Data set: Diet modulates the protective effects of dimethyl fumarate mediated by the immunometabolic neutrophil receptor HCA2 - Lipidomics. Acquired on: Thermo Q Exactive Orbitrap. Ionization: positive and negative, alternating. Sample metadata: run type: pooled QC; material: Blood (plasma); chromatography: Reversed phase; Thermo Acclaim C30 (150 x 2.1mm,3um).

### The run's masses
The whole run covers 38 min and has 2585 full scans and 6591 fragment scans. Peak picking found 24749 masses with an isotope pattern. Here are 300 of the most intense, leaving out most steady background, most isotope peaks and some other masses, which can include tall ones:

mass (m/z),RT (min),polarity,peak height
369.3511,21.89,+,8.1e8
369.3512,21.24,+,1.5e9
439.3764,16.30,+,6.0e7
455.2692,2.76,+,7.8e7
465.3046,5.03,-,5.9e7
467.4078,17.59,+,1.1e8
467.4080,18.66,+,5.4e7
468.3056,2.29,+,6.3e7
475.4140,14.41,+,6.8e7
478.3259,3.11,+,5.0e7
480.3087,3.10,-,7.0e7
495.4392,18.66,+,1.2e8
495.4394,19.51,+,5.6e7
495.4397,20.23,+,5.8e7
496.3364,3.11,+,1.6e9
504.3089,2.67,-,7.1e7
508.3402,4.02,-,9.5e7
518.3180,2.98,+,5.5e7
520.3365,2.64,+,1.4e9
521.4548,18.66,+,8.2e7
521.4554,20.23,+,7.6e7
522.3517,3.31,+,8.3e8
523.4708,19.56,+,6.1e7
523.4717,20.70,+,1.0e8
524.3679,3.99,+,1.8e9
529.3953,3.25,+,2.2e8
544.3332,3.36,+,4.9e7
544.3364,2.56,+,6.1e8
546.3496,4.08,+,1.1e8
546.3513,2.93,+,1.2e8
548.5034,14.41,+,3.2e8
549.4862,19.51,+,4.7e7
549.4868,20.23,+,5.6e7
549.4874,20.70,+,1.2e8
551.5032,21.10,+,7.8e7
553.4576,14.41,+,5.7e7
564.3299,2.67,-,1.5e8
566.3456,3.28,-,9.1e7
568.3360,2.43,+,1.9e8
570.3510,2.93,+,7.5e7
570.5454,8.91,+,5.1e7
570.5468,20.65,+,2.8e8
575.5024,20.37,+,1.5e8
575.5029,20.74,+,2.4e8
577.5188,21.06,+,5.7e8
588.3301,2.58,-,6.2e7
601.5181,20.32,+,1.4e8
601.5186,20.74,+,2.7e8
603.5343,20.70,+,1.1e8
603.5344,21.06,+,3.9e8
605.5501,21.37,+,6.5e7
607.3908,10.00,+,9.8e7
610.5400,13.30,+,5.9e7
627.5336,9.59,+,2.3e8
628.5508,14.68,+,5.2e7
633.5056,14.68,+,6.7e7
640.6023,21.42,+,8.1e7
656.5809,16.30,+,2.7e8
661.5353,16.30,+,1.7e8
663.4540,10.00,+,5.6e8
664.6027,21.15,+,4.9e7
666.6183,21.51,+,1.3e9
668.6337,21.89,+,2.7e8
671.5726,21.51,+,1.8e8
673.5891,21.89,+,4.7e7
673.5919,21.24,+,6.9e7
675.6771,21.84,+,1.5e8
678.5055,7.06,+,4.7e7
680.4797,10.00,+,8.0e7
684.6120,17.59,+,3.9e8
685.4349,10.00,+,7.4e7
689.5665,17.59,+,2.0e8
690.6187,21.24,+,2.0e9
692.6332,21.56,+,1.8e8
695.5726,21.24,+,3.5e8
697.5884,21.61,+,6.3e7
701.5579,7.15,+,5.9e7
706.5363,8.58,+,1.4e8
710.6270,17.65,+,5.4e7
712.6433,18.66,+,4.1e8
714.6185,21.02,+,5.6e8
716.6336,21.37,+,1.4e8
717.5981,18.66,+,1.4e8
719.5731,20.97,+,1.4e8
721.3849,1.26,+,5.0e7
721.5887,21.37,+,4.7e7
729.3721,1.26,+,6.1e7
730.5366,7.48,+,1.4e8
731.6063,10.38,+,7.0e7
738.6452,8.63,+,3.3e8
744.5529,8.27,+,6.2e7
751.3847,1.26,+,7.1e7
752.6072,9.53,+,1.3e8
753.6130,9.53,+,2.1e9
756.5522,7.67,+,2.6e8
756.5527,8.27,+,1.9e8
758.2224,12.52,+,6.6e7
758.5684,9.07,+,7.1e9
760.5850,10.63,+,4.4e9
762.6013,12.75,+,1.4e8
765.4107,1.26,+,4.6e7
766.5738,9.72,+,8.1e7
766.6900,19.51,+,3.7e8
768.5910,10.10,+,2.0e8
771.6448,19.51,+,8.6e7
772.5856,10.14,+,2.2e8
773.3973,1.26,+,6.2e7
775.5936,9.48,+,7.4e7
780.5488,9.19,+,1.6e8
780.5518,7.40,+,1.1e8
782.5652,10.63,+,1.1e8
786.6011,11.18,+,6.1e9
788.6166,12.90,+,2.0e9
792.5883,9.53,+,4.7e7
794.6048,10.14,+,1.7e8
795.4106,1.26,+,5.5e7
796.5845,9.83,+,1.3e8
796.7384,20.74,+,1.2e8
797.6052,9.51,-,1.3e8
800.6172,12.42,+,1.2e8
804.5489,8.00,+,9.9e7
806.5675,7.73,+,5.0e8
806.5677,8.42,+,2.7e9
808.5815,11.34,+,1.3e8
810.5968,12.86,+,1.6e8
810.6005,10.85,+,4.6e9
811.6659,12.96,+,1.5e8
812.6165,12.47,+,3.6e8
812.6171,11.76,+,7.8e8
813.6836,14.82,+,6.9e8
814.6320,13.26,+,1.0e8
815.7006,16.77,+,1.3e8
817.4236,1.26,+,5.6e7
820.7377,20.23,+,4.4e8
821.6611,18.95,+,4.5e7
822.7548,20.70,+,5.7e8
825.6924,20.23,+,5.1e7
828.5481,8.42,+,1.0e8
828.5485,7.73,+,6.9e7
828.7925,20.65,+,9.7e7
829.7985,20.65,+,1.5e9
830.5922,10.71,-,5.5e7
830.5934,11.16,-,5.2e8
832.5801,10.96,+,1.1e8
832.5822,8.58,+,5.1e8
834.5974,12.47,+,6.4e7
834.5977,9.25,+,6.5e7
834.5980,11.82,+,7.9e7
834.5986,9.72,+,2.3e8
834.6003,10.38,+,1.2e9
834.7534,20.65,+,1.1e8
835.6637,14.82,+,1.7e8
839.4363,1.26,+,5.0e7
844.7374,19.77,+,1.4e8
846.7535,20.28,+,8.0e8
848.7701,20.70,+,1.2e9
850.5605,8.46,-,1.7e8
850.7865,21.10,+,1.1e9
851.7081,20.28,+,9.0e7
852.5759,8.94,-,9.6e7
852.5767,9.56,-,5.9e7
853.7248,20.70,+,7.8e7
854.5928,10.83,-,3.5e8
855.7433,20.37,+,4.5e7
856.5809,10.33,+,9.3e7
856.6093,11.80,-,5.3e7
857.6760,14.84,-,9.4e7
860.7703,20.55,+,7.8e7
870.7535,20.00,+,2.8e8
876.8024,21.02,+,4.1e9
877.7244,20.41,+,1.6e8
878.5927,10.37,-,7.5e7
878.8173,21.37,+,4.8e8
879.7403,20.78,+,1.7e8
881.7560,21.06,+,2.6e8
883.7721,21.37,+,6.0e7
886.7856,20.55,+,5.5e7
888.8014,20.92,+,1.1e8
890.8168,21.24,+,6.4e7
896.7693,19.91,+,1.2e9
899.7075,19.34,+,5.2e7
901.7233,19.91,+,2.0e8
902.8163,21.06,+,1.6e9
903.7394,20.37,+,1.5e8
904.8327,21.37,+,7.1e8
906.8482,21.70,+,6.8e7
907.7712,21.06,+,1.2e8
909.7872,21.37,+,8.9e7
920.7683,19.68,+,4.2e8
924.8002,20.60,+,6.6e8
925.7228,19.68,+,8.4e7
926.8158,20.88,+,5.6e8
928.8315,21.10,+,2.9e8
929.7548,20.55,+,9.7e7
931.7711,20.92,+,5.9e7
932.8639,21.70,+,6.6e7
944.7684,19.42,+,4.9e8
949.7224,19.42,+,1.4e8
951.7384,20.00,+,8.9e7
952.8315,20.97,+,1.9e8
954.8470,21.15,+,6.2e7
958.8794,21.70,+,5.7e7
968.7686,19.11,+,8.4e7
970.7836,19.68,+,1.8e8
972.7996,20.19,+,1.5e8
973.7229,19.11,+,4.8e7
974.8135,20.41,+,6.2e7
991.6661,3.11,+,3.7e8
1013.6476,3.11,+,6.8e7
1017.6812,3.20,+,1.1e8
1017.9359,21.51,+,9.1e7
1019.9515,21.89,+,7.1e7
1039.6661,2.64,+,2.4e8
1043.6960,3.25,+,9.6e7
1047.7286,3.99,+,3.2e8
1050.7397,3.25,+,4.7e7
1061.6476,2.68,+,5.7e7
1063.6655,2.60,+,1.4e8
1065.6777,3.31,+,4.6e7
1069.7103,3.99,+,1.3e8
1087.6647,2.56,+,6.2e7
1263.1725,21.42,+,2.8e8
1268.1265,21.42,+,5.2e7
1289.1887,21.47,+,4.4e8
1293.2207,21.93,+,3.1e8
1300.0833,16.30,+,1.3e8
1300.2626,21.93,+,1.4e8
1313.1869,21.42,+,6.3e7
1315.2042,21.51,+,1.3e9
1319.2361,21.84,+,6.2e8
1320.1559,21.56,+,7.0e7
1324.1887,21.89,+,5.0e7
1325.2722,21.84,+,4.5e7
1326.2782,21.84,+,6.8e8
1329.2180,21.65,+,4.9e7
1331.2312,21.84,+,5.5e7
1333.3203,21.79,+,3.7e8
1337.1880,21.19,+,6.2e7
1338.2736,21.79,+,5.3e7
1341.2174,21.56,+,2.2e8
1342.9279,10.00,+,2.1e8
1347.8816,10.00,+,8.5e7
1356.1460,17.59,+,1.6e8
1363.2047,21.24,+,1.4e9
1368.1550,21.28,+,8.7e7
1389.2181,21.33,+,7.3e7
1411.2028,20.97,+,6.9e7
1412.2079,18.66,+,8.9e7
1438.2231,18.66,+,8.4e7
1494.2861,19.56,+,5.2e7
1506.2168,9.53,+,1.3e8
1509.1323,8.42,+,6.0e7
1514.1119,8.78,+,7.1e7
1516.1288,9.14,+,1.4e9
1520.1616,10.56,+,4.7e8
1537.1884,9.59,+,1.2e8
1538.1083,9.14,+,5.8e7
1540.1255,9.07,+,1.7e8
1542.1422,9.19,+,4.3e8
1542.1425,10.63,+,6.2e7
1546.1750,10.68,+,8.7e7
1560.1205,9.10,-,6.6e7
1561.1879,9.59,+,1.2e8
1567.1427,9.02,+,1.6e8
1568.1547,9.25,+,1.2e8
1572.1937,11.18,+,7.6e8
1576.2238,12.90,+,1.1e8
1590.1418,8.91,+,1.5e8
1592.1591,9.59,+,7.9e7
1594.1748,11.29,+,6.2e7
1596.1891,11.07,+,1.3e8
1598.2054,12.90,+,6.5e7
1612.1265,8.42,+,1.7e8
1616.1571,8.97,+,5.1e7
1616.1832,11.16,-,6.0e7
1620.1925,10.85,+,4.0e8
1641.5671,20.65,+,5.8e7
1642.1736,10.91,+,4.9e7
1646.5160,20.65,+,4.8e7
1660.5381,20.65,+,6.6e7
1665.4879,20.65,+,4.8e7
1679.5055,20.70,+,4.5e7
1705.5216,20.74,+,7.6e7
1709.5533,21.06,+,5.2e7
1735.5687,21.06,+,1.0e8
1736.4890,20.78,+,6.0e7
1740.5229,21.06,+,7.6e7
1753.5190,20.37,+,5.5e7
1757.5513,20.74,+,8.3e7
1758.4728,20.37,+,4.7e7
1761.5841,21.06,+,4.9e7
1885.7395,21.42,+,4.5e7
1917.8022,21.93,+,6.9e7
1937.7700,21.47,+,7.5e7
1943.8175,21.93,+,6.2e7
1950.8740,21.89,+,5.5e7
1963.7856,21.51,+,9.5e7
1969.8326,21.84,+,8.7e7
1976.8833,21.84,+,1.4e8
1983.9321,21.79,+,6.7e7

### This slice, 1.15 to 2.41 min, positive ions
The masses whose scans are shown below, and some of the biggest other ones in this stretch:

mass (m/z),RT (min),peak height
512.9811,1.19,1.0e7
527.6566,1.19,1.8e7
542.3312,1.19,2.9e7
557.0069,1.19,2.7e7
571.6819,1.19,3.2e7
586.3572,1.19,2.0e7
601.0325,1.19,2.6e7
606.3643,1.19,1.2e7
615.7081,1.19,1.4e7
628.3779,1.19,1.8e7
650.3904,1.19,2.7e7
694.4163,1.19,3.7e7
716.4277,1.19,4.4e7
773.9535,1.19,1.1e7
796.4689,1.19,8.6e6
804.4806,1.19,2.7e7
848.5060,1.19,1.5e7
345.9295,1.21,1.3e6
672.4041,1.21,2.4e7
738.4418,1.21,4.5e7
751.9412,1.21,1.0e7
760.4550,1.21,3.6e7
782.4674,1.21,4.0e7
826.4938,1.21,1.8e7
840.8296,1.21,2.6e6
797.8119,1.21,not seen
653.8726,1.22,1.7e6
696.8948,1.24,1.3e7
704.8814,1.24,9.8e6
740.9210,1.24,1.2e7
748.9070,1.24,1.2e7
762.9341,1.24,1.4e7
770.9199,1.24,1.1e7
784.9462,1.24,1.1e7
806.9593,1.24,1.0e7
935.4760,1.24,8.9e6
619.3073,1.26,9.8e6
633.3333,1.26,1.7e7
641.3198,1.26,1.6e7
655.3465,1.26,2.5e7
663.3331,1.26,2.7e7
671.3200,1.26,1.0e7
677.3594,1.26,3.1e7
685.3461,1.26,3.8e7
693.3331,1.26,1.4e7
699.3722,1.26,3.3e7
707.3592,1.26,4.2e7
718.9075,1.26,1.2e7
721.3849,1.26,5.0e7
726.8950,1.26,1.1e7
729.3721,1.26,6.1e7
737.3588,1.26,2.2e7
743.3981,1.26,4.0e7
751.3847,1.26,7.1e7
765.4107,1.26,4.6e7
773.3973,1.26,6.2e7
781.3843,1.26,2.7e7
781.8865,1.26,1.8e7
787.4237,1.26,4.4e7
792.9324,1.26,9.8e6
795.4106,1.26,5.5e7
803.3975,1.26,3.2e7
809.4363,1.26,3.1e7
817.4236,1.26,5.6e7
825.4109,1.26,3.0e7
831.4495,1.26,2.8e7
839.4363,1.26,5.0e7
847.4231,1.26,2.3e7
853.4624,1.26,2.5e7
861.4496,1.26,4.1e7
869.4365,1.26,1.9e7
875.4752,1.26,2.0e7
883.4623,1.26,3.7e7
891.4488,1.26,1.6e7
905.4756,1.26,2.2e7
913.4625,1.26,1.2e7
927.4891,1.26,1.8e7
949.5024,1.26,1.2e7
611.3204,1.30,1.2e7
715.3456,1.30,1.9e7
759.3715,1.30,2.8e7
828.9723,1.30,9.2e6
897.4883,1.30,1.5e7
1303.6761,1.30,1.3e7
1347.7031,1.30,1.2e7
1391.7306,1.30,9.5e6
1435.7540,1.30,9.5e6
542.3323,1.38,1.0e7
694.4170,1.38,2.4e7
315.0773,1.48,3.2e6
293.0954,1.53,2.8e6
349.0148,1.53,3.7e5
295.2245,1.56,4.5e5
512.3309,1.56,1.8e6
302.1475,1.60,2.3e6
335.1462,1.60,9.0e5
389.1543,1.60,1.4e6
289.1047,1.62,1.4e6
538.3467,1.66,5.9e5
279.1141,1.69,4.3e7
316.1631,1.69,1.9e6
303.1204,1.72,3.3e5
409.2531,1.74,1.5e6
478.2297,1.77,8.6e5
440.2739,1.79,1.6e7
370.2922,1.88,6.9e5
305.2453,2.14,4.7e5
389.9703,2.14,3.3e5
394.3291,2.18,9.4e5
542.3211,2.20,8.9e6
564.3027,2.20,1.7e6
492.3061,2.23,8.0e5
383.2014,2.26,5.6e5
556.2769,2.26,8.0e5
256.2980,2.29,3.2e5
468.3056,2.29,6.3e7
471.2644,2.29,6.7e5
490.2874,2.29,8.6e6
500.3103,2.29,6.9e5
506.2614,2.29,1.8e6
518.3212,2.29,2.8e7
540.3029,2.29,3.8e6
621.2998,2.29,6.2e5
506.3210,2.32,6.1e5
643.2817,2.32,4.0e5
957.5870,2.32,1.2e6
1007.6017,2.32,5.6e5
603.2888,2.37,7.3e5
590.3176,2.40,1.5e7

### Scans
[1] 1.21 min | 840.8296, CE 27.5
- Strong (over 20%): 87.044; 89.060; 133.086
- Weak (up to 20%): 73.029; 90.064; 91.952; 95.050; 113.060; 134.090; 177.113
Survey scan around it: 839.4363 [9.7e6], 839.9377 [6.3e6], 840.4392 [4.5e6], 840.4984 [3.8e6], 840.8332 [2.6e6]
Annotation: Low-mass fragments fit 89.060 C4H9O2+, 87.044 C4H7O2+, 73.029 C3H5O2+. Often a marker: 89.060 (polyethylene glycol unit); isomers are possible. No confident formula. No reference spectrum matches. The spectrum may be mixed.

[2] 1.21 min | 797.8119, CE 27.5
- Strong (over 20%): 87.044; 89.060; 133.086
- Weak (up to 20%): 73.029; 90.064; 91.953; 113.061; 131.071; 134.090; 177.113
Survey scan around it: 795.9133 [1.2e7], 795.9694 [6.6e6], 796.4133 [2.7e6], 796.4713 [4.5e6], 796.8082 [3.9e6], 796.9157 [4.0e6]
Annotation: Low-mass fragments fit 89.060 C4H9O2+, 87.044 C4H7O2+, 73.029 C3H5O2+. Often a marker: 89.060 (polyethylene glycol unit); isomers are possible. No confident formula. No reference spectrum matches.

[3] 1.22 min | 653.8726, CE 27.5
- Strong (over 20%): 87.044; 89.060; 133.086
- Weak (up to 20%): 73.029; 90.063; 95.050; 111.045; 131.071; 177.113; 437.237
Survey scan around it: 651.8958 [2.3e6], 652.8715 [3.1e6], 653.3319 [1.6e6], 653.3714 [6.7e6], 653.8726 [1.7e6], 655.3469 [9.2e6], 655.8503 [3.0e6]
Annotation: Low-mass fragments fit 89.060 C4H9O2+, 87.044 C4H7O2+, 73.029 C3H5O2+. Often a marker: 89.060 (polyethylene glycol unit); isomers are possible. No confident formula. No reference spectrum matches.

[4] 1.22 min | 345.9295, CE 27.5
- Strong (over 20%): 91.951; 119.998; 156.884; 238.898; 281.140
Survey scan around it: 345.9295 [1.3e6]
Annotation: Likely inorganic or metal-containing ion. Estimated probability 0.65.

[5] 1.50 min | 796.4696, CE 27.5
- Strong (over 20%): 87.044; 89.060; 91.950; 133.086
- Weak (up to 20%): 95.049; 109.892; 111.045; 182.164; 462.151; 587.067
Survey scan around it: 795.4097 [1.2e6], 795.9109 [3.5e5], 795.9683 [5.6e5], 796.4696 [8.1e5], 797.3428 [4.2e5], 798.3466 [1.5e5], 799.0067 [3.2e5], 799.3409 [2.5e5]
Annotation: Low-mass fragments fit 89.060 C4H9O2+, 87.044 C4H7O2+. Often a marker: 89.060 (polyethylene glycol unit); isomers are possible. No confident formula. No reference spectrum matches.

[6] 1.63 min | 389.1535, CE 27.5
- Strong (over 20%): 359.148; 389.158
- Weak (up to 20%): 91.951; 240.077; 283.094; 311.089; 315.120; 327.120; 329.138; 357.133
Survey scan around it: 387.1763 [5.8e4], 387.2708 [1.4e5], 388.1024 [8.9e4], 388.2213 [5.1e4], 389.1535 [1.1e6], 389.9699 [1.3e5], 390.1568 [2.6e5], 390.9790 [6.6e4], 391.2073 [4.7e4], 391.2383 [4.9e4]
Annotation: Ion formula probably C19H26NaO7+. Estimated probability 0.78.
Fragment ions: 389.158: C19H26NaO7+ (precursor); 359.148: C18H24NaO6+ loss of CH2O; 357.133: C18H22NaO6+ loss of CH4O; 329.138: C17H22NaO5+ loss of C2H4O2; 327.120: C17H20NaO5+ loss of C2H6O2; 315.120: C16H20NaO5+ loss of C3H6O2; 283.094: C15H16NaO4+

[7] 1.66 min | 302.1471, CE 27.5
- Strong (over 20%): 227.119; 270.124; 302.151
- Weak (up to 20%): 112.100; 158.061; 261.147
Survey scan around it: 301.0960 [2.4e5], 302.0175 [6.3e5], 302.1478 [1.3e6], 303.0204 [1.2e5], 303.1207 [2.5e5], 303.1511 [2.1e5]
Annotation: Ion formula probably C16H20N3O3+. Estimated probability 0.74.
Fragment ions: 302.151: C16H20N3O3+ (precursor); 270.124: C15H16N3O2+ loss of CH4O; 227.119: C14H15N2O+ loss of C2H5NO2; 158.061: C10H8NO+

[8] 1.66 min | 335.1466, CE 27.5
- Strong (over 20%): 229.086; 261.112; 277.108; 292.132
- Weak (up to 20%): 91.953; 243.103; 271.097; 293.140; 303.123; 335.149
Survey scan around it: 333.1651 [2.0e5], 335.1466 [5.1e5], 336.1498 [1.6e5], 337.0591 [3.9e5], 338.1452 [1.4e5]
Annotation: Losses from the precursor: CH4O to 303.123. Ranked ion formulas (unconfirmed): C18H23O6+, score 0.30. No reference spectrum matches.

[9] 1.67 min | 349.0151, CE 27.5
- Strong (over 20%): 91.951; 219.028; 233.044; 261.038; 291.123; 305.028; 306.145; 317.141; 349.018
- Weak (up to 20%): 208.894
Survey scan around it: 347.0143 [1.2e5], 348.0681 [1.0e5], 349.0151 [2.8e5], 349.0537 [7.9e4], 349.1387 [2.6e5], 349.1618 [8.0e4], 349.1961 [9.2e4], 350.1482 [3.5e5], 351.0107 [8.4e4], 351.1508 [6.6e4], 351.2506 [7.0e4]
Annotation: Losses from the precursor: CO2 to 305.028. Ranked ion formulas (unconfirmed): C11H13N2O7S2+, score 0.32. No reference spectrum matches. The spectrum may be mixed.

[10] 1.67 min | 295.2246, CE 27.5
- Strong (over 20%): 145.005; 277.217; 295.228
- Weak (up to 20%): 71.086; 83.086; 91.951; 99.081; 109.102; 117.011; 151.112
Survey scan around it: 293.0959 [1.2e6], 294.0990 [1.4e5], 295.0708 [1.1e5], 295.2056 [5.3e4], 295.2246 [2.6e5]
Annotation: Ion formula C18H31O3+; adduct and structure open. A better scan would help confirm this. Estimated probability 0.97.
Fragment ions: 295.228: C18H31O3+ (precursor); 277.217: C18H29O2+ loss of H2O; 151.112: C10H15O+; 109.102: C8H13+; 99.081: C6H11O+; 83.086: C6H11+; 71.086: C5H11+

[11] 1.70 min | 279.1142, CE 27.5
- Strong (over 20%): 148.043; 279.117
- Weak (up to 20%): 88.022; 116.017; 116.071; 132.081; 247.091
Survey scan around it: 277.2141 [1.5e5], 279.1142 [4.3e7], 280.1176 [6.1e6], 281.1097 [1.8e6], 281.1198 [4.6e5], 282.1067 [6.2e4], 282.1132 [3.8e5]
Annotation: Ion formula probably C14H19N2O2S+. Estimated probability 0.74.
Fragment ions: 279.117: C14H19N2O2S+ (precursor); 247.091: C13H15N2OS+ loss of CH4O; 148.043: C5H10NO2S+; 132.081: C9H10N+; 116.071: C5H10NO2+; 116.017: C4H6NOS+; 88.022: C3H6NS+

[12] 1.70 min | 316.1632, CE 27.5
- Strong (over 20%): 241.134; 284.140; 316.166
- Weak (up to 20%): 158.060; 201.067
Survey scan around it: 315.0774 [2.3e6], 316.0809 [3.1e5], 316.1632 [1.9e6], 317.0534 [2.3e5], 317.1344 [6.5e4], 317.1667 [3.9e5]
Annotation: Ranked ion formulas (unconfirmed): C17H22N3O3+, score 0.21. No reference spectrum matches.

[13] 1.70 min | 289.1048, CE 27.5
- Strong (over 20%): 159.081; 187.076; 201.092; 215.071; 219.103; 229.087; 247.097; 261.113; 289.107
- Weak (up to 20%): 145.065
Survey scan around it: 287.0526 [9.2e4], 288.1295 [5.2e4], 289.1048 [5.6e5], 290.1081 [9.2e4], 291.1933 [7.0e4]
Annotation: Ion formula probably C16H17O5+. Estimated probability 0.78.
Fragment ions: 289.107: C16H17O5+ (precursor); 261.113: C15H17O4+ loss of CO; 247.097: C14H15O4+ loss of C2H2O; 229.087: C14H13O3+ loss of C2H4O2; 219.103: C13H15O3+ loss of C3H2O2; 215.071: C13H11O3+ loss of C3H6O2; 201.092: C13H13O2+ loss of C3H4O3; 187.076: C12H11O2+; 159.081: C11H11O+; 145.065: C10H9O+

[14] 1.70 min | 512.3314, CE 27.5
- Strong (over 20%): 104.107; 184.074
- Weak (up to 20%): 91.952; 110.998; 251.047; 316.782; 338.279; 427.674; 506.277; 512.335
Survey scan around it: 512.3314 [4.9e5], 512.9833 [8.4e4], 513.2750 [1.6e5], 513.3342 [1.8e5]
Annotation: Tentatively the lipid LPC 16:0;O (C24H50NO8P, [M+H]+). Another ion of the same compound would help confirm this. Estimated probability 0.86.
Fragment ions: 512.335: C24H51NO8P+ (precursor); 184.074: C5H15NO4P+; 104.107: C5H14NO+

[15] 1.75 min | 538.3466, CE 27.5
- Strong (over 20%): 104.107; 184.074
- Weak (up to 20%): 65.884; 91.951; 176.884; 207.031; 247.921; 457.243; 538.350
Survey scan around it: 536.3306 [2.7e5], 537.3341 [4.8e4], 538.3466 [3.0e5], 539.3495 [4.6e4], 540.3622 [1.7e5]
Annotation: Likely the lipid LPC 18:1;O (C26H52NO8P, [M+H]+). A better scan would help confirm this. Estimated probability 0.84.
Fragment ions: 538.350: C26H53NO8P+ (precursor); 207.031: C10H7O5+; 184.074: C5H15NO4P+; 104.107: C5H14NO+

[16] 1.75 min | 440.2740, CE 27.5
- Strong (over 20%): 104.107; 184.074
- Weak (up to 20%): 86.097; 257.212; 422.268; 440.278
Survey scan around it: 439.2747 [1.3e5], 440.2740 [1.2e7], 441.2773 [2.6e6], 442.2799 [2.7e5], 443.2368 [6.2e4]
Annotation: C20H42NO7P, [M+H]+: LPC 12:0 or an isomer (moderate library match). Branching and the place of the chain on the backbone are not determined.
Fragment ions: 440.278: C20H43NO7P+ (precursor); 257.212: C15H29O3+; 184.074: C5H15NO4P+; 104.107: C5H14NO+; 86.097: C5H12N+

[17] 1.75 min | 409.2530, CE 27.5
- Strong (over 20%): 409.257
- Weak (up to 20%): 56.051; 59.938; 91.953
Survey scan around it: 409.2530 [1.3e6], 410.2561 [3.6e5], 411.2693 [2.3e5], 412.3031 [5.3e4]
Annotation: Ion formula probably C21H38NaO6+. Another ion of the same compound would help confirm this.

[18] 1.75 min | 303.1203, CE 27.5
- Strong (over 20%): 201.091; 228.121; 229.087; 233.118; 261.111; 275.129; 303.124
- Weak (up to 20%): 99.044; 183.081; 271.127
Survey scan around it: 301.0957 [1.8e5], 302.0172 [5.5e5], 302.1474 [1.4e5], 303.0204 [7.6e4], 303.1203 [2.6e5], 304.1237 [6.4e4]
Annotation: Losses from the precursor: C2H2O to 261.111. Ranked ion formulas (unconfirmed): C17H19O5+, score 0.29. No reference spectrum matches.

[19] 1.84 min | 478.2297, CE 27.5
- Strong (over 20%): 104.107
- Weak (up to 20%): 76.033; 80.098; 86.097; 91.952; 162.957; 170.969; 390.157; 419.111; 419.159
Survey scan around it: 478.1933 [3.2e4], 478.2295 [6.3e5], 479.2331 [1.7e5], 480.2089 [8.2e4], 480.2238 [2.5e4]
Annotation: Elutes with scan 16, and together they fit one molecule, C20H42NO7P, as [M+H]+ there and [M+K]+ here. From this scan alone: Losses from the precursor: C3H9N to 419.159. Low-mass fragments fit 104.107 C5H14NO+, 86.097 C5H12N+. Often a marker: 104.107 (choline), 86.097 (leucine or isoleucine immonium); isomers are possible. No confident formula. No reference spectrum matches.

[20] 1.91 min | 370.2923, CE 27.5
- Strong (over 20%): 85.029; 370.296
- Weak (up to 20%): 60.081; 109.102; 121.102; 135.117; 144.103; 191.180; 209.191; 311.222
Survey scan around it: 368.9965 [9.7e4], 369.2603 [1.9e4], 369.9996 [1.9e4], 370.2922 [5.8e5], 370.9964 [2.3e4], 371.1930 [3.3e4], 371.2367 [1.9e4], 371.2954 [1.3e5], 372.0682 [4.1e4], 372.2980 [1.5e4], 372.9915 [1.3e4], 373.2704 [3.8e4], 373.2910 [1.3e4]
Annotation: Ion C21H40NO4+, likely [M]+ of C21H40NO4; structure open. Estimated probability 0.88. Class: Fatty Acyls.
Fragment ions: 370.296: C21H40NO4+ (precursor); 311.222: C18H31O4+ loss of C3H9N; 191.180: C14H23+; 85.029: C4H5O2+; 60.081: C3H10N+

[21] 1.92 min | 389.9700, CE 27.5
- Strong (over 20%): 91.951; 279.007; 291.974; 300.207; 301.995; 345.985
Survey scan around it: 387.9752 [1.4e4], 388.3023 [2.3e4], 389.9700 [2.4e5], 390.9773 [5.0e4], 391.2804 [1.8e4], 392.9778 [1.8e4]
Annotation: Likely inorganic or metal-containing ion. Estimated probability 0.80.

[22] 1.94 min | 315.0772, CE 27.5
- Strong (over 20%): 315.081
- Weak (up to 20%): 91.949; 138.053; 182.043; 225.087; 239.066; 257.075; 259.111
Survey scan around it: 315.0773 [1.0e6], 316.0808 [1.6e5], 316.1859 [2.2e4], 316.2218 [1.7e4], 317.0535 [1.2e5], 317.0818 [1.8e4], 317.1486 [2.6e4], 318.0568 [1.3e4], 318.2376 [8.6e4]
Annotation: [M+Na]+ of C10H16N2O8, probably EDTA, O=C(O)CN(CCN(CC(=O)O)CC(=O)O)CC(=O)O. Estimated probability 0.71.
Fragment ions: 315.081: C10H16N2NaO8+ (precursor); 257.075: C8H14N2NaO6+ loss of C2H2O2; 182.043: C6H9NNaO4+; 138.053: C5H9NNaO2+
Possible structures for C10H16N2O8 [M+Na]+ (probability): 71% EDTA, O=C(O)CN(CCN(CC(=O)O)CC(=O)O)CC(=O)O; 29% none of these

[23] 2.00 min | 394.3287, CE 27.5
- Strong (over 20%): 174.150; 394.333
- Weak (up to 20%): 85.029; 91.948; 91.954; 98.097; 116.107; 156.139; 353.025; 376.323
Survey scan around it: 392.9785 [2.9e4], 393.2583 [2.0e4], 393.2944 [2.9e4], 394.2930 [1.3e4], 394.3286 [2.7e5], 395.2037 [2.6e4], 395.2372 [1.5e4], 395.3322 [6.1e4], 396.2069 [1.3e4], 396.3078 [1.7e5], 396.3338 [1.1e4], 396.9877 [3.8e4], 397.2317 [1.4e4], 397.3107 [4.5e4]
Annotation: Low-mass fragments fit 98.097 C6H12N+, 85.029 C4H5O2+. No confident formula. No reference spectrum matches.

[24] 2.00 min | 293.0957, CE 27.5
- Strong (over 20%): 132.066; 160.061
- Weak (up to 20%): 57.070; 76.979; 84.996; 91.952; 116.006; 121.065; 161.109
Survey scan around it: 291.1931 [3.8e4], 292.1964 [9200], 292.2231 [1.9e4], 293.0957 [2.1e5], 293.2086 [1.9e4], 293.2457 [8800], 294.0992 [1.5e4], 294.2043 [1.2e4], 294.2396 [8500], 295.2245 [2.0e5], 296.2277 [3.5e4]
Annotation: Appears at about the same time as scan 22, and the two masses fit one molecule, C10H16N2O8, as [M+Na]+ there and [M+H]+ here. [M+H]+ of C10H16N2O8, probably EDTA, O=C(O)CN(CCN(CC(=O)O)CC(=O)O)CC(=O)O. Estimated probability 0.89. Class: Carboxylic acids and derivatives.
Fragment ions: 160.061: C6H10NO4+; 132.066: C5H10NO3+; 121.065: C8H9O+; 57.070: C4H9+
Possible structures for C10H16N2O8 [M+H]+ (probability): 89% EDTA, O=C(O)CN(CCN(CC(=O)O)CC(=O)O)CC(=O)O; 11% none of these

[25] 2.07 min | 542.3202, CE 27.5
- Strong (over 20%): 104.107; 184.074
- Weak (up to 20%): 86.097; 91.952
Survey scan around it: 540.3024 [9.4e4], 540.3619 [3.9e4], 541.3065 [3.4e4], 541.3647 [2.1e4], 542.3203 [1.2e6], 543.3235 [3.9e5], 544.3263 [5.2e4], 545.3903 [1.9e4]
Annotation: Likely the lipid LPC 20:5 (C28H48NO7P, [M+H]+). Estimated probability 0.83.
Fragment ions: 184.074: C5H15NO4P+; 104.107: C5H14NO+; 86.097: C5H12N+

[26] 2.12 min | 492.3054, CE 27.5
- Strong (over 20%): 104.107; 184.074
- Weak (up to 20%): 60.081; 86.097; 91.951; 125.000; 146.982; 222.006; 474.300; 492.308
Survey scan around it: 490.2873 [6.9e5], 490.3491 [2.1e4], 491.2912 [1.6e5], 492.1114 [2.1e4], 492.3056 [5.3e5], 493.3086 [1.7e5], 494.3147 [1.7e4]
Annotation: Tentatively the lipid LPC 16:2 (C24H46NO7P, [M+H]+). Estimated probability 0.66.
Fragment ions: 492.308: C24H47NO7P+ (precursor); 474.300: C24H45NO6P+ loss of H2O; 184.074: C5H15NO4P+; 104.107: C5H14NO+; 86.097: C5H12N+

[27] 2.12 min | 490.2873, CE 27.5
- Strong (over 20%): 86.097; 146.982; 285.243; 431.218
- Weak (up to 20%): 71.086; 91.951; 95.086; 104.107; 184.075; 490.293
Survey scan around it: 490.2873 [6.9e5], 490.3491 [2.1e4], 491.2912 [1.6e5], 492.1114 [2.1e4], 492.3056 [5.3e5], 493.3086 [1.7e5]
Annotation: Tentatively the lipid LPC 14:0 (C22H46NO7P, [M+Na]+). Estimated probability 0.67.
Fragment ions: 490.293: C22H46NNaO7P+ (precursor); 431.218: C19H37NaO7P+ loss of C3H9N; 285.243: C17H33O3+; 146.982: C2H5NaO4P+; 104.107: C5H14NO+; 86.097: C5H12N+

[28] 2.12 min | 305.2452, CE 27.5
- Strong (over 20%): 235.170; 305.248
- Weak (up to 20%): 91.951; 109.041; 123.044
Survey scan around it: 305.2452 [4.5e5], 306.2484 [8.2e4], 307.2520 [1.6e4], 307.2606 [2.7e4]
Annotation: Ion formula probably C20H33O2+. Estimated probability 0.78.
Fragment ions: 305.248: C20H33O2+ (precursor); 235.170: C15H23O2+ loss of C5H10; 123.044: C7H7O2+

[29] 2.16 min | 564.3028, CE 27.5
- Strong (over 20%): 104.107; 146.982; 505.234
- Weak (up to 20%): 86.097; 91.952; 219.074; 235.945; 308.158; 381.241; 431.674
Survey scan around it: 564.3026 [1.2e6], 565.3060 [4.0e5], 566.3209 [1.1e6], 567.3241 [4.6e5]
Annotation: Appears at about the same time as scan 25, and together they fit one molecule, C28H48NO7P, as [M+H]+ there and [M+Na]+ here. Tentatively the lipid LPC 20:5 (C28H48NO7P, [M+Na]+). Estimated probability 0.66.
Fragment ions: 505.234: C25H39NaO7P+ loss of C3H9N; 146.982: C2H5NaO4P+; 104.107: C5H14NO+; 86.097: C5H12N+

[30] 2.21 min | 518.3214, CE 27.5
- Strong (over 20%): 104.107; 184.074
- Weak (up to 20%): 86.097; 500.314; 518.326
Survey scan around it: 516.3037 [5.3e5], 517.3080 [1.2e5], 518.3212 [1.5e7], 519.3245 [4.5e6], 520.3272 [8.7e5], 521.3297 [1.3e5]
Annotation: lysophosphatidylcholine; LPC 18:3; C26H48NO7P; [M+H]+. Double-bond position and branching are not determined.
Fragment ions: 518.326: C26H49NO7P+ (precursor); 184.074: C5H15NO4P+; 104.107: C5H14NO+; 86.097: C5H12N+

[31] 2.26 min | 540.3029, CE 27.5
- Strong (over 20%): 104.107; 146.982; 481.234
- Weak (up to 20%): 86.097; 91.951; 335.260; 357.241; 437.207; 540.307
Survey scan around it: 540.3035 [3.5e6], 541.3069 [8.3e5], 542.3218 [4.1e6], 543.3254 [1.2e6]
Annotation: Appears at about the same time as scan 30, and the two masses fit one molecule, C26H48NO7P, as [M+H]+ there and [M+Na]+ here. That would make the ion C26H48NNaO7P+.
Fragment ions: 540.307: C26H48NNaO7P+ (precursor); 481.234: C23H39NaO7P+ loss of C3H9N; 335.260: C21H35O3+; 146.982: C2H5NaO4P+; 104.107: C5H14NO+; 86.097: C5H12N+

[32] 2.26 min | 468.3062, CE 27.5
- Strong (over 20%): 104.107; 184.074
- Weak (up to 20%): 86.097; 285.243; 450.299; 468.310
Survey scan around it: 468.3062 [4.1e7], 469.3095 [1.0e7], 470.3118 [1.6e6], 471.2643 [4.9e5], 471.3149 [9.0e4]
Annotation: Appears at about the same time as scan 27, and the two masses fit one molecule, C22H46NO7P, as [M+Na]+ there and [M+H]+ here. Fragments are those of a lysophosphatidylcholine. Mass fits LPC 14:0, C22H46NO7P, as [M+H]+.
Fragment ions: 468.310: C22H47NO7P+ (precursor); 450.299: C22H45NO6P+ loss of H2O; 184.074: C5H15NO4P+; 104.107: C5H14NO+; 86.097: C5H12N+

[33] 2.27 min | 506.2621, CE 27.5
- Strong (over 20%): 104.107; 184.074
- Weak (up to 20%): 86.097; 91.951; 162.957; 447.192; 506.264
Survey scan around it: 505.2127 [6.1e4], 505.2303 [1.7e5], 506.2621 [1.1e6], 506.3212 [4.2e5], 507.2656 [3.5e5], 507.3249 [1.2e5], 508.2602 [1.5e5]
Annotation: Elutes with scan 32, and together they fit one molecule, C22H46NO7P, as [M+H]+ there and [M+K]+ here. Tentatively the lipid LPC 14:0 (C22H46NO7P, [M+K]+). Estimated probability 0.63.
Fragment ions: 506.264: C22H46KNO7P+ (precursor); 447.192: C19H37KO7P+ loss of C3H9N; 104.107: C5H14NO+; 86.097: C5H12N+

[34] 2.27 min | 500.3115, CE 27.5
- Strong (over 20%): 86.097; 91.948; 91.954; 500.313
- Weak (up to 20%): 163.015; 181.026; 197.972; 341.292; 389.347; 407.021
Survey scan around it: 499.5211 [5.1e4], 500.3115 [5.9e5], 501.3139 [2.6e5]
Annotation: Ion formula probably C26H47NO6P+. Another ion of the same compound would help confirm this. Estimated probability 0.76.
Fragment ions: 500.313: C26H47NO6P+ (precursor); 181.026: C5H10O5P+; 163.015: C5H8O4P+; 86.097: C5H12N+

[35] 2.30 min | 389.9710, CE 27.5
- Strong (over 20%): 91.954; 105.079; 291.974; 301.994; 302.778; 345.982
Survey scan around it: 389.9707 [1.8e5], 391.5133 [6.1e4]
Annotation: Likely inorganic or metal-containing ion. Estimated probability 0.80.

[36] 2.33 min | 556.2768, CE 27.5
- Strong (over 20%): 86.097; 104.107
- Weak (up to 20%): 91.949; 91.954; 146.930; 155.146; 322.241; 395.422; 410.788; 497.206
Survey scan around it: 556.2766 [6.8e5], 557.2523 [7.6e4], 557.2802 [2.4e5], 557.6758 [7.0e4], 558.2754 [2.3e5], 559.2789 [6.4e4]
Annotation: Comes out with scan 30, and the two masses fit one molecule, C26H48NO7P, as [M+H]+ there and [M+K]+ here. Likely the lipid LPC 18:3 (C26H48NO7P, [M+K]+). Estimated probability 0.71.
Fragment ions: 497.206: C23H39KO7P+ loss of C3H9N; 322.241: C19H32NO3+; 104.107: C5H14NO+; 86.097: C5H12N+

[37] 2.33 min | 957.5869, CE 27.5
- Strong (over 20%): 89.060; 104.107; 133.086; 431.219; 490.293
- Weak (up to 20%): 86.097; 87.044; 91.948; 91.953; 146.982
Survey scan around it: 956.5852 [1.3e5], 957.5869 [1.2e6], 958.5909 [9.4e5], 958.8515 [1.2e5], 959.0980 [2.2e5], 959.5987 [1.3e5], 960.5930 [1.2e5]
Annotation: Comes out with scan 32, and the two masses fit one molecule, C22H46NO7P, as [M+H]+ there and [2M+Na]+ here. So this ion is probably C44H92N2NaO14P2+.
Fragment ions: 146.982: C2H5NaO4P+; 133.086: C6H13O3+; 104.107: C5H14NO+; 89.060: C4H9O2+; 87.044: C4H7O2+; 86.097: C5H12N+

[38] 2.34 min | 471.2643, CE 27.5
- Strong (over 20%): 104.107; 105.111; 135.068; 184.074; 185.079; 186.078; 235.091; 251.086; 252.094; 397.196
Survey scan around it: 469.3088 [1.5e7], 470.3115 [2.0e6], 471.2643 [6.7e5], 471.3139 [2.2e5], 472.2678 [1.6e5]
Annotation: Low-mass fragments fit 104.107 C5H14NO+. Often a marker: 104.107 (choline); isomers are possible. No confident formula. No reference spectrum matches.

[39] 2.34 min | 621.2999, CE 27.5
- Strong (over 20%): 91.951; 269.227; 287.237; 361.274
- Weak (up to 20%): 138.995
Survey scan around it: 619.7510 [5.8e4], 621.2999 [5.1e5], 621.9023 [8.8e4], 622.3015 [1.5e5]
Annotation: Ranked ion formulas (unconfirmed): C36H46FN2O2S2+, score 0.15. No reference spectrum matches.

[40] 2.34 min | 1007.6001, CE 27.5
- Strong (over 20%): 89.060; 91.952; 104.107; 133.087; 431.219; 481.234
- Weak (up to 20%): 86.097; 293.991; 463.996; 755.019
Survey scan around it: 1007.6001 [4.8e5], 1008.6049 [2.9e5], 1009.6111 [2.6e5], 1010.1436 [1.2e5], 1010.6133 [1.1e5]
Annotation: Low-mass fragments fit 104.107 C5H14NO+, 89.060 C4H9O2+, 86.097 C5H12N+. Often a marker: 104.107 (choline), 89.060 (polyethylene glycol unit), 86.097 (leucine or isoleucine immonium); isomers are possible. No confident formula. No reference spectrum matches.

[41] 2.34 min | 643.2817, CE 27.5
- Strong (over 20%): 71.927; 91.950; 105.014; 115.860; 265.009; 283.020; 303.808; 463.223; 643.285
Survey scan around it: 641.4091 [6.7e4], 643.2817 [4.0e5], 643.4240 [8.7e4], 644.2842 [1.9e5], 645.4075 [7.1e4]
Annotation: Ion formula C29H49NaO12P+; adduct and structure open. A better scan would help confirm this.

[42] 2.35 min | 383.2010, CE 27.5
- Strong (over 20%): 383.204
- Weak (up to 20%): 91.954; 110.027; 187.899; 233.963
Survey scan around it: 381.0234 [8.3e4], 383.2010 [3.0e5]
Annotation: Ion formula C18H32NaO7+; adduct and structure open. A better scan would help confirm this.

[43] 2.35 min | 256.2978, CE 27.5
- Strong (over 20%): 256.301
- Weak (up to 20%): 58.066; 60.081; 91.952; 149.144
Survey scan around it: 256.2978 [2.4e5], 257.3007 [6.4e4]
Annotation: [M]+ of C17H38N; probably Trimethyltetradecylammonium, CCCCCCCCCCCCCC[N+](C)(C)C or a near isomer. Estimated probability 0.74. Class: Organonitrogen compounds.
Fragment ions: 256.301: C17H38N+ (precursor); 60.081: C3H10N+; 58.066: C3H8N+

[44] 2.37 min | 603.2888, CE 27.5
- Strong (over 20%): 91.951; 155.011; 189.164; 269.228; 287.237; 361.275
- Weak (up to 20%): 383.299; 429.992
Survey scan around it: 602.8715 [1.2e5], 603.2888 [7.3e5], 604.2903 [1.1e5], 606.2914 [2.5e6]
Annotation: Ion formula probably C29H48O11P+. Estimated probability 0.86.
Fragment ions: 383.299: C26H39O2+; 361.275: C23H37O3+; 287.237: C20H31O+; 269.228: C20H29+; 189.164: C14H21+; 155.011: C3H8O5P+

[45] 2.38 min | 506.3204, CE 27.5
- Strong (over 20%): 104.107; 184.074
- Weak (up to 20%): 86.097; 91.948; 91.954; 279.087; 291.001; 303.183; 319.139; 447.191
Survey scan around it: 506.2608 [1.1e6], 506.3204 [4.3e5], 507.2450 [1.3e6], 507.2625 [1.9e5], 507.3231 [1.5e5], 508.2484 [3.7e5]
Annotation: Ion C25H49NO7P+, likely [M+H]+ of C25H48NO7P; structure open. Estimated probability 0.96. Class: Glycerophospholipids. The spectrum may be mixed.
Fragment ions: 184.074: C5H15NO4P+; 104.107: C5H14NO+; 86.097: C5H12N+

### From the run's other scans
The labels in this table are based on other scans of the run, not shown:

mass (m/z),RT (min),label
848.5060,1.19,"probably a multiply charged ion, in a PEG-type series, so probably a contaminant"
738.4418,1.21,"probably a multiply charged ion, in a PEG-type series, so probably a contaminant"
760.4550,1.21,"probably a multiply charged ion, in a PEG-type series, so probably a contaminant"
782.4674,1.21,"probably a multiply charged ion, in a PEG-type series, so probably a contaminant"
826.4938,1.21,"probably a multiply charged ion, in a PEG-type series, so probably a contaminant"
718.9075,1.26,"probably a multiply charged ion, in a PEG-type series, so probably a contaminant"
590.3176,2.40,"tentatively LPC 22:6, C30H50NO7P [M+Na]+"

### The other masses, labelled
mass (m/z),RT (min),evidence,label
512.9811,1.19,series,"likely a PEG-type polymer or detergent, one of a series with steps of C2H4O"
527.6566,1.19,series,"likely a PEG-type polymer or detergent, one of a series with steps of C2H4O"
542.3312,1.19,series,"likely a PEG-type polymer or detergent, one of a series with steps of C2H4O"
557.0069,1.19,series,"likely a PEG-type polymer or detergent, one of a series with steps of C2H4O"
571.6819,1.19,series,"likely a PEG-type polymer or detergent, one of a series with steps of C2H4O"
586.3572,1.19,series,"likely a PEG-type polymer or detergent, one of a series with steps of C2H4O"
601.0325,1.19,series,"likely a PEG-type polymer or detergent, one of a series with steps of C2H4O"
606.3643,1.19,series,"likely a PEG-type polymer or detergent, one of a series with steps of C2H4O"
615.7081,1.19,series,"likely a PEG-type polymer or detergent, one of a series with steps of C2H4O"
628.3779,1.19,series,"likely a PEG-type polymer or detergent, one of a series with steps of C2H4O"
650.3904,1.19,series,"likely a PEG-type polymer or detergent, one of a series with steps of C2H4O"
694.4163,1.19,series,"likely a PEG-type polymer or detergent, one of a series with steps of C2H4O"
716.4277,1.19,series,"likely a PEG-type polymer or detergent, one of a series with steps of C2H4O"
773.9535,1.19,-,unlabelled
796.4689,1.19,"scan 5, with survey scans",probably an isotope peak of 795.9683
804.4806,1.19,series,"likely a PEG-type polymer or detergent, one of a series with steps of C2H4O"
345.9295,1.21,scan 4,probably an inorganic or metal-containing ion
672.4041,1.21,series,"likely a PEG-type polymer or detergent, one of a series with steps of C2H4O"
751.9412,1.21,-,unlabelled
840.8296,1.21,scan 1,unlabelled
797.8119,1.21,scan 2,unlabelled
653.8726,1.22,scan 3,unlabelled
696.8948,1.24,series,"likely a PEG-type polymer or detergent, one of a series with steps of C2H4O"
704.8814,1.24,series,"likely a PEG-type polymer or detergent, one of a series with steps of C2H4O"
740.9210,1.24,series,"likely a PEG-type polymer or detergent, one of a series with steps of C2H4O"
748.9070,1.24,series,"likely a PEG-type polymer or detergent, one of a series with steps of C2H4O"
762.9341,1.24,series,"likely a PEG-type polymer or detergent, one of a series with steps of C2H4O"
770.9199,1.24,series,"likely a PEG-type polymer or detergent, one of a series with steps of C2H4O"
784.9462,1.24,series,"likely a PEG-type polymer or detergent, one of a series with steps of C2H4O"
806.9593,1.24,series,"likely a PEG-type polymer or detergent, one of a series with steps of C2H4O"
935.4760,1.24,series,"likely a PEG-type polymer or detergent, one of a series with steps of C2H4O"
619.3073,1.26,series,"likely a PEG-type polymer or detergent, one of a series with steps of C2H4O"
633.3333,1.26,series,"likely a PEG-type polymer or detergent, one of a series with steps of C2H4O"
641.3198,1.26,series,"likely a PEG-type polymer or detergent, one of a series with steps of C2H4O"
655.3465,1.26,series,"likely a PEG-type polymer or detergent, one of a series with steps of C2H4O"
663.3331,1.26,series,"likely a PEG-type polymer or detergent, one of a series with steps of C2H4O"
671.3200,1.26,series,"likely a PEG-type polymer or detergent, one of a series with steps of C2H4O"
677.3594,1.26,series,"likely a PEG-type polymer or detergent, one of a series with steps of C2H4O"
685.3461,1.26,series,"likely a PEG-type polymer or detergent, one of a series with steps of C2H4O"
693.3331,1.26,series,"likely a PEG-type polymer or detergent, one of a series with steps of C2H4O"
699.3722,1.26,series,"likely a PEG-type polymer or detergent, one of a series with steps of C2H4O"
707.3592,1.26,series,"likely a PEG-type polymer or detergent, one of a series with steps of C2H4O"
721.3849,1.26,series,"likely a PEG-type polymer or detergent, one of a series with steps of C2H4O"
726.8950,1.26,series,"likely a PEG-type polymer or detergent, one of a series with steps of C2H4O"
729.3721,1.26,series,"likely a PEG-type polymer or detergent, one of a series with steps of C2H4O"
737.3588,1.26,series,"likely a PEG-type polymer or detergent, one of a series with steps of C2H4O"
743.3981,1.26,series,"likely a PEG-type polymer or detergent, one of a series with steps of C2H4O"
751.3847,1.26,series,"likely a PEG-type polymer or detergent, one of a series with steps of C2H4O"
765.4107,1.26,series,"likely a PEG-type polymer or detergent, one of a series with steps of C2H4O"
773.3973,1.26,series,"likely a PEG-type polymer or detergent, one of a series with steps of C2H4O"
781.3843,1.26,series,"likely a PEG-type polymer or detergent, one of a series with steps of C2H4O"
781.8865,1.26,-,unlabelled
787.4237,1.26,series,"likely a PEG-type polymer or detergent, one of a series with steps of C2H4O"
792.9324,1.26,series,"likely a PEG-type polymer or detergent, one of a series with steps of C2H4O"
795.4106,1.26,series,"likely a PEG-type polymer or detergent, one of a series with steps of C2H4O"
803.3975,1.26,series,"likely a PEG-type polymer or detergent, one of a series with steps of C2H4O"
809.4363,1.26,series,"likely a PEG-type polymer or detergent, one of a series with steps of C2H4O"
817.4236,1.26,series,"likely a PEG-type polymer or detergent, one of a series with steps of C2H4O"
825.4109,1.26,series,"likely a PEG-type polymer or detergent, one of a series with steps of C2H4O"
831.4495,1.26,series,"likely a PEG-type polymer or detergent, one of a series with steps of C2H4O"
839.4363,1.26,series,"likely a PEG-type polymer or detergent, one of a series with steps of C2H4O"
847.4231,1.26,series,"likely a PEG-type polymer or detergent, one of a series with steps of C2H4O"
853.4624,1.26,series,"likely a PEG-type polymer or detergent, one of a series with steps of C2H4O"
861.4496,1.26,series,"likely a PEG-type polymer or detergent, one of a series with steps of C2H4O"
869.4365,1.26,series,"likely a PEG-type polymer or detergent, one of a series with steps of C2H4O"
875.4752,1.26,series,"likely a PEG-type polymer or detergent, one of a series with steps of C2H4O"
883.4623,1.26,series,"likely a PEG-type polymer or detergent, one of a series with steps of C2H4O"
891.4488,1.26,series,"likely a PEG-type polymer or detergent, one of a series with steps of C2H4O"
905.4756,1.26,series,"likely a PEG-type polymer or detergent, one of a series with steps of C2H4O"
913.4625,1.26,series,"likely a PEG-type polymer or detergent, one of a series with steps of C2H4O"
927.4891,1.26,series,"likely a PEG-type polymer or detergent, one of a series with steps of C2H4O"
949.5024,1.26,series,"likely a PEG-type polymer or detergent, one of a series with steps of C2H4O"
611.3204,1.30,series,"likely a PEG-type polymer or detergent, one of a series with steps of C2H4O"
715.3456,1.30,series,"likely a PEG-type polymer or detergent, one of a series with steps of C2H4O"
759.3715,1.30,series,"likely a PEG-type polymer or detergent, one of a series with steps of C2H4O"
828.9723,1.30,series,"likely a PEG-type polymer or detergent, one of a series with steps of C2H4O"
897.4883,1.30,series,"likely a PEG-type polymer or detergent, one of a series with steps of C2H4O"
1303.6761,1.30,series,"likely a PEG-type polymer or detergent, one of a series with steps of C2H4O"
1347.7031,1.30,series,"likely a PEG-type polymer or detergent, one of a series with steps of C2H4O"
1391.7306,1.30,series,"likely a PEG-type polymer or detergent, one of a series with steps of C2H4O"
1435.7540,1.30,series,"likely a PEG-type polymer or detergent, one of a series with steps of C2H4O"
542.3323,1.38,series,"likely a PEG-type polymer or detergent, one of a series with steps of C2H4O"
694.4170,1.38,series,"likely a PEG-type polymer or detergent, one of a series with steps of C2H4O"
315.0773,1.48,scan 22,"likely EDTA, C10H16N2O8 [M+Na]+, usually a lab contaminant"
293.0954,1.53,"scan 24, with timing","probably [M+H]+ of the molecule that gives 315.0773 (likely EDTA), usually a lab contaminant"
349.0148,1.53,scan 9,unlabelled
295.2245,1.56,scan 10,probably C18H31O3+
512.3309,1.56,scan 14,"tentatively LPC 16:0;O, C24H50NO8P [M+H]+"
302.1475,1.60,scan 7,tentatively C16H20N3O3+
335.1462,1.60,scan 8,unlabelled
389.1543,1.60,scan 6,tentatively C19H26NaO7+
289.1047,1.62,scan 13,tentatively C16H17O5+
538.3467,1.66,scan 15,"likely LPC 18:1;O, C26H52NO8P [M+H]+"
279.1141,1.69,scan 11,tentatively C14H19N2O2S+
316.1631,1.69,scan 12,unlabelled
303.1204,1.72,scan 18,unlabelled
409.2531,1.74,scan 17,tentatively C21H38NaO6+
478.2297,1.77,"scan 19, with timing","probably [M+K]+ of the molecule that gives 440.2739 (tentatively LPC 12:0 or an isomer), often an added standard"
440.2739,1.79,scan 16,"tentatively LPC 12:0 or an isomer, C20H42NO7P [M+H]+, often an added standard"
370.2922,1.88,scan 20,probably C21H40NO4 [M]+
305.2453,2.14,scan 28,tentatively C20H33O2+
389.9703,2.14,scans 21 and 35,probably an inorganic or metal-containing ion
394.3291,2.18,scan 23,unlabelled
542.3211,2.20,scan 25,"likely LPC 20:5, C28H48NO7P [M+H]+"
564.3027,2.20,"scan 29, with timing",probably [M+Na]+ of the molecule that gives 542.3211 (likely LPC 20:5)
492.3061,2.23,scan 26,"tentatively LPC 16:2, C24H46NO7P [M+H]+"
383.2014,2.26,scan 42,probably C18H32NaO7+
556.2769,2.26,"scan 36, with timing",probably [M+K]+ of the molecule that gives 518.3212 (LPC 18:3)
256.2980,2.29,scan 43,"likely Trimethyltetradecylammonium or an isomer, C17H38N [M]+, usually a lab contaminant"
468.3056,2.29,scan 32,"LPC 14:0, C22H46NO7P [M+H]+"
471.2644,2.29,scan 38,unlabelled
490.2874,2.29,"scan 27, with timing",probably [M+Na]+ of the molecule that gives 468.3056 (LPC 14:0)
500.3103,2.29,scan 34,tentatively C26H47NO6P+
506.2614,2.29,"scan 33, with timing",probably [M+K]+ of the molecule that gives 468.3056 (LPC 14:0)
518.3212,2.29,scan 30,"LPC 18:3, C26H48NO7P [M+H]+"
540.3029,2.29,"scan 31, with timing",probably [M+Na]+ of the molecule that gives 518.3212 (LPC 18:3)
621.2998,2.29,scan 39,unlabelled
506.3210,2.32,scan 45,probably C25H48NO7P [M+H]+ (the spectrum may be mixed)
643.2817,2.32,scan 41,probably C29H49NaO12P+
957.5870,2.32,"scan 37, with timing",probably [2M+Na]+ of the molecule that gives 468.3056 (LPC 14:0)
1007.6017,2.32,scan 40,unlabelled
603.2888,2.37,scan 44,tentatively C29H48O11P+

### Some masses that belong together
- At 1.48 min, 2 masses probably come from one molecule, likely EDTA (C10H16N2O8), usually a lab contaminant: 315.0773 [M+Na]+ and 293.0954 [M+H]+.
- At 1.79 min, 2 masses probably come from one molecule, tentatively LPC 12:0 or an isomer (C20H42NO7P), often an added standard: 440.2739 [M+H]+ and 478.2297 [M+K]+.
- At 2.20 min, 2 masses probably come from one molecule, likely LPC 20:5 (C28H48NO7P): 542.3211 [M+H]+ and 564.3027 [M+Na]+.
- At 2.29 min, 4 masses probably come from one molecule, LPC 14:0 (C22H46NO7P): 468.3056 [M+H]+, 490.2874 [M+Na]+, 506.2614 [M+K]+ and 957.5870 [2M+Na]+.
- At 2.29 min, 3 masses probably come from one molecule, LPC 18:3 (C26H48NO7P): 518.3212 [M+H]+, 540.3029 [M+Na]+ and 556.2769 [M+K]+.